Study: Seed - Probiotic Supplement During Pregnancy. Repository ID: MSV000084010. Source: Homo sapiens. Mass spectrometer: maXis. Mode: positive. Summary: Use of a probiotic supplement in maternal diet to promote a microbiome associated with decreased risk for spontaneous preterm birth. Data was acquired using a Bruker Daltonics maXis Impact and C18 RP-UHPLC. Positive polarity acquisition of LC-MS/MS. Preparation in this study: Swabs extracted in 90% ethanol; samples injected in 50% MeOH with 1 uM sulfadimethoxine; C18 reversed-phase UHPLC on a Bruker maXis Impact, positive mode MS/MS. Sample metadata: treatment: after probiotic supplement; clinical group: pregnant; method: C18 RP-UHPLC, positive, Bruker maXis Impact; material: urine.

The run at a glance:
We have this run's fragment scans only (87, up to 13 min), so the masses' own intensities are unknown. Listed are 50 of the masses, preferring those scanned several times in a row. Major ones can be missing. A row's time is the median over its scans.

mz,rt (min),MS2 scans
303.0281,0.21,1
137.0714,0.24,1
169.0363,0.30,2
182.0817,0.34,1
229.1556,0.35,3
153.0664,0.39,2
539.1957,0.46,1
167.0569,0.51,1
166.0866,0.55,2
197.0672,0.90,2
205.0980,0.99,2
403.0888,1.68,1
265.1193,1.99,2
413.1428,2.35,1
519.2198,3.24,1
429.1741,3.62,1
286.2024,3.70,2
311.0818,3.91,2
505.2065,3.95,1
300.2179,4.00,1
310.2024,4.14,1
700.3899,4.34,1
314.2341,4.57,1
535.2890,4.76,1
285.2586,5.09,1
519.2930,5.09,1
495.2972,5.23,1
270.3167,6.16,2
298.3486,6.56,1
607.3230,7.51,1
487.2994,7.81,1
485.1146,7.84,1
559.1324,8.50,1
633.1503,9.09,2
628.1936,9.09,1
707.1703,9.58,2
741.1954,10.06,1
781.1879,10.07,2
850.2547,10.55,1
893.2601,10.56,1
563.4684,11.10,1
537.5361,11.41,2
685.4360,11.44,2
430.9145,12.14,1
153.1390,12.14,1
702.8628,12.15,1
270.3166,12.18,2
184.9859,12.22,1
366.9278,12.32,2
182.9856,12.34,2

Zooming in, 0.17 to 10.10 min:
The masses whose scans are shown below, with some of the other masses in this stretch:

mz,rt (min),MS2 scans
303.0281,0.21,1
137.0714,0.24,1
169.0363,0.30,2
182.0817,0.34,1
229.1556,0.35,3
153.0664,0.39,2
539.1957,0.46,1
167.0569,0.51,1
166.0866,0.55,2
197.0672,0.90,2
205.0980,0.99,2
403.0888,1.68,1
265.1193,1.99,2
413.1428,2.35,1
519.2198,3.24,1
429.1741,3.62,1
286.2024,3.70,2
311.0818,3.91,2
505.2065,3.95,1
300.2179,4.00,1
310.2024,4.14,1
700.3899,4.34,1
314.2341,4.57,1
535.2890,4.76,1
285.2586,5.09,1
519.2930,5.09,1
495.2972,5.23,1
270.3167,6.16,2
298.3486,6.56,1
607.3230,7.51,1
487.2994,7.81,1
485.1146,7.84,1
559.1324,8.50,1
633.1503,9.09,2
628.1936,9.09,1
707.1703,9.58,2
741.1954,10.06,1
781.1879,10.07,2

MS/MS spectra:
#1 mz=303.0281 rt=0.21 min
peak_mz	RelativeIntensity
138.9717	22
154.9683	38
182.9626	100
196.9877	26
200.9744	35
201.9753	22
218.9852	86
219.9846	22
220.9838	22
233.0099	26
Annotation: Likely inorganic or metal-containing ion. Estimated probability 0.80.

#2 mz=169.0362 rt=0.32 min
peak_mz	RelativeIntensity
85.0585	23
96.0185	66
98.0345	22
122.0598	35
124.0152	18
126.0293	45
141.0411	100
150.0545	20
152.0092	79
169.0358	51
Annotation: Tentatively Uric acid, O=c1[nH]c(=O)c2[nH]c(O)nc2[nH]1 (C5H4N4O3, [M+H]+). A better scan would help confirm this. Estimated probability 0.58.
Structure candidates for C5H4N4O3 [M+H]+, most likely first:
  Uric acid, O=c1[nH]c(=O)c2[nH]c(O)nc2[nH]1: 58%
  2,4-dihydro-1H-pyrazolo[4,3-d]pyrimidine-3,5,7-trione, O=c1[nH]c(=O)c2[nH][nH]c(=O)c2[nH]1: 8%
  7-hydroxy-3,9-dihydropurine-2,8-dione, O=c1ncc2c([nH]1)[nH]c(=O)n2O: 6%
  3-hydroxy-7,9-dihydropurine-2,8-dione, O=c1[nH]c2cnc(=O)n(O)c2[nH]1: 6%
  (2,4,6-trioxo-1,3-diazinan-5-yl)cyanamide, N#CNC1C(=O)NC(=O)NC1=O: 4%
  other: 18%

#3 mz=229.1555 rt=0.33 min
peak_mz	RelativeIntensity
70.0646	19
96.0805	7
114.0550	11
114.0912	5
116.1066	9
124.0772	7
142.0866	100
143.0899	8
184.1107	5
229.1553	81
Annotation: Tentatively Tmap, CC(C(=O)N1CCCC1C(=O)[O-])[N+](C)(C)C (C11H21N2O3, [M]+). Estimated probability 0.66.
Structure candidates, most likely first:
  Tmap, CC(C(=O)N1CCCC1C(=O)[O-])[N+](C)(C)C as [M]+: 66%
  C[N+](C)(C)CCC(=O)N1CCCC1C(=O)O as [M]+ (in silico): 3%
  other: 31%

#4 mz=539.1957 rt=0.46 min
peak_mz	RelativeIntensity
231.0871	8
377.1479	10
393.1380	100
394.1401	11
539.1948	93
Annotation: Formula candidates: C29H32ClN2O6+ 0.08.

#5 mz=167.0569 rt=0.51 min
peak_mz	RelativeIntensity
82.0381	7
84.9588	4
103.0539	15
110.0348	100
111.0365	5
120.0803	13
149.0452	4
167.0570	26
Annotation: Likely 1-Methylxanthine, Cn1c(=O)[nH]c2nc[nH]c2c1=O (C6H6N4O2, [M+H]+). Estimated probability 0.82. Class: Imidazopyrimidines.
Structure candidates for C6H6N4O2 [M+H]+, most likely first:
  1-Methylxanthine, Cn1c(=O)[nH]c2nc[nH]c2c1=O: 82%
  other: 18%

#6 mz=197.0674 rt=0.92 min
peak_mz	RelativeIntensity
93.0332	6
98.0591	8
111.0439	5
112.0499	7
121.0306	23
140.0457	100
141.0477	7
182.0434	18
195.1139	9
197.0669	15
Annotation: Tentatively 1,7-dimethyluric acid, Cn1c(=O)[nH]c2[nH]c(=O)n(C)c2c1=O (C7H8N4O3, [M+H]+). Estimated probability 0.62. Class: Imidazopyrimidines.
Structure candidates for C7H8N4O3 [M+H]+, most likely first:
  1,7-dimethyluric acid, Cn1c(=O)[nH]c2[nH]c(=O)n(C)c2c1=O: 62%
  1,3-dimethyluric acid, Cn1c(=O)c2[nH]c(=O)[nH]c2n(C)c1=O: 4%
  other: 34%

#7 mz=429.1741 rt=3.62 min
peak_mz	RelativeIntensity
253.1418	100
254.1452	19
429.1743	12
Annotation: Ion C18H30NaO10+, likely [M+Na]+ of C18H30O10; structure open. A better scan would help confirm this. Estimated probability 0.89.

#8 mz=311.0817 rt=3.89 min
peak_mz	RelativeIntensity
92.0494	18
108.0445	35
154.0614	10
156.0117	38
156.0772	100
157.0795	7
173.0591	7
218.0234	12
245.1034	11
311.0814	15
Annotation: Likely Sulfadimethoxine, COc1cc(NS(=O)(=O)c2ccc(N)cc2)nc(OC)n1 (C12H14N4O4S, [M+H]+). Estimated probability 0.79. Class: Benzene and substituted derivatives.
Structure candidates for C12H14N4O4S [M+H]+, most likely first:
  Sulfadimethoxine, COc1cc(NS(=O)(=O)c2ccc(N)cc2)nc(OC)n1: 79%
  sulphamoprine, COc1cc(OC)nc(NS(=O)(=O)c2ccc(N)cc2)n1: 9%
  Sulfadoxine, COc1ncnc(NS(=O)(=O)c2ccc(N)cc2)c1OC: 5%
  other: 7%

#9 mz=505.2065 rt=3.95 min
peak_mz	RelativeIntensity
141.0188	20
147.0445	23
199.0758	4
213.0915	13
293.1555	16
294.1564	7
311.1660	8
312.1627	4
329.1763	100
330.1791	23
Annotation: Ion C26H33O10+, likely [M+H]+ of C26H32O10; structure open.

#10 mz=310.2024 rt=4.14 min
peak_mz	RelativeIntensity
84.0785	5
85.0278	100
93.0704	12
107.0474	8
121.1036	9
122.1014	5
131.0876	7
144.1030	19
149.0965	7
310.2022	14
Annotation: Composition C17H28NO4+; not identified further. Estimated probability 0.98. Class: Fatty Acyls. A better scan would help confirm this.

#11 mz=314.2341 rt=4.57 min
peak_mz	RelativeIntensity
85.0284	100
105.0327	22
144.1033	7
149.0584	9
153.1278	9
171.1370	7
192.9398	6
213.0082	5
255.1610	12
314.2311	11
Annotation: Composition C17H32NO4+; not identified further. Estimated probability 0.95. Class: Fatty Acyls. A better scan would help confirm this.

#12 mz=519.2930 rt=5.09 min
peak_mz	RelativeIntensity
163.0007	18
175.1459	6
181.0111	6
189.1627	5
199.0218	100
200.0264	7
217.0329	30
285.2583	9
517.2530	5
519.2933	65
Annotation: Likely Pregnanediol glucuronide, CC(O)C1CCC2C3CCC4CC(OC5OC(C(=O)O)C(O)C(O)C5O)CCC4(C)C3CCC12C or a close isomer (C27H44O8, [M+Na]+). Estimated probability 0.72. Class: Steroids and steroid derivatives.

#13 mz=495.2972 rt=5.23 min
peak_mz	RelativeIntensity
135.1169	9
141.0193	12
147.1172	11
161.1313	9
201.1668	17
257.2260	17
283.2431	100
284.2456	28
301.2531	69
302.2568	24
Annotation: Ion formula probably C27H43O8+. Another ion of the same compound would help confirm this. Estimated probability 0.55.

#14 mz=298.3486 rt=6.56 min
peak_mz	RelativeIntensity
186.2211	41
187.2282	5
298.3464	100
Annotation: Ion formula probably C20H44N+. Estimated probability 0.72. Class: Organonitrogen compounds.

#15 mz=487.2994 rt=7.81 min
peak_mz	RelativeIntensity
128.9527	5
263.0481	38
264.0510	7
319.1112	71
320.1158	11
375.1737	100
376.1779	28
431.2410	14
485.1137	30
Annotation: Ion formula probably C29H44O4P+. A better scan would help confirm this.

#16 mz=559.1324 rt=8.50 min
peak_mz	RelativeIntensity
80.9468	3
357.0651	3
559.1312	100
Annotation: Likely siloxane background ion. A better scan would help confirm this. Estimated probability 0.93.

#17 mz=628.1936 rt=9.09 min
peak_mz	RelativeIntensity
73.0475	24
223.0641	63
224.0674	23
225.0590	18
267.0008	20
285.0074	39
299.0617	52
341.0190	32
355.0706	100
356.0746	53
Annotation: Likely siloxane background ion. Estimated probability 0.95.

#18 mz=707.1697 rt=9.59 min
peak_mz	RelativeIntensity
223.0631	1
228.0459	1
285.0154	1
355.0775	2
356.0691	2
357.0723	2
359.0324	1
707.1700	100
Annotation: Likely siloxane background ion. A better scan would help confirm this. Estimated probability 0.93.

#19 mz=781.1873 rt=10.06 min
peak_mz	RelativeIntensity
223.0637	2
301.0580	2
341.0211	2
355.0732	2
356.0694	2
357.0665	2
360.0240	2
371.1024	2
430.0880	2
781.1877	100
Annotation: Likely siloxane background ion. A better scan would help confirm this. Estimated probability 0.93.

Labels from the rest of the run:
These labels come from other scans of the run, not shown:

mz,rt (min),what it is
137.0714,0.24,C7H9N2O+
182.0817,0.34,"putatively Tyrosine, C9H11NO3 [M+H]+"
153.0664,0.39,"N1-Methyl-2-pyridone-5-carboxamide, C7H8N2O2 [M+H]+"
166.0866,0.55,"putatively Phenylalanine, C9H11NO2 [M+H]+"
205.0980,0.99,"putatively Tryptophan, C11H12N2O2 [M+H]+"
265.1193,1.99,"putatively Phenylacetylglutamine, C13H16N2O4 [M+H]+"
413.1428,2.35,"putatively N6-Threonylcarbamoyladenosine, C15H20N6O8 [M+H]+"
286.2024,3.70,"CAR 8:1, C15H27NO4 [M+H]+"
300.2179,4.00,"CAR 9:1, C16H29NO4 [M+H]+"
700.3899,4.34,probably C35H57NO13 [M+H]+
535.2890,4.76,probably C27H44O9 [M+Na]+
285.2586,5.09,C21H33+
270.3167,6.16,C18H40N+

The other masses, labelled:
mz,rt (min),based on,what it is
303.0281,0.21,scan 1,probably an inorganic or metal-containing ion
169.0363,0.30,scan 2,"tentatively Uric acid, C5H4N4O3 [M+H]+"
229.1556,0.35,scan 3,"tentatively Tmap, C11H21N2O3 [M]+"
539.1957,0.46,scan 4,unlabelled
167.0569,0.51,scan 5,"likely 1-Methylxanthine, C6H6N4O2 [M+H]+"
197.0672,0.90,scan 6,"tentatively 1,7-dimethyluric acid, C7H8N4O3 [M+H]+"
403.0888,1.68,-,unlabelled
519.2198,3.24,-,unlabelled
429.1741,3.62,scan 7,probably C18H30O10 [M+Na]+
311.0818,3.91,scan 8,"likely Sulfadimethoxine, C12H14N4O4S [M+H]+, often an added standard"
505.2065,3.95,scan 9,probably C26H32O10 [M+H]+
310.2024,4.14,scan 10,probably C17H28NO4+
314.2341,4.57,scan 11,probably C17H32NO4+
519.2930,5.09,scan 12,"likely Pregnanediol glucuronide or an isomer, C27H44O8 [M+Na]+"
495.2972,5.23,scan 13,tentatively C27H43O8+
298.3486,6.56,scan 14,tentatively C20H44N+
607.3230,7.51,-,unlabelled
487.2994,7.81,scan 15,tentatively C29H44O4P+
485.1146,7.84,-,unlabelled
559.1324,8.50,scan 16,probably a siloxane background ion
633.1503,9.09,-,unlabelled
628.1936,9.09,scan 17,probably a siloxane background ion
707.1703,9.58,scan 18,probably a siloxane background ion
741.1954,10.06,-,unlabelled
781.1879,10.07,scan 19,probably a siloxane background ion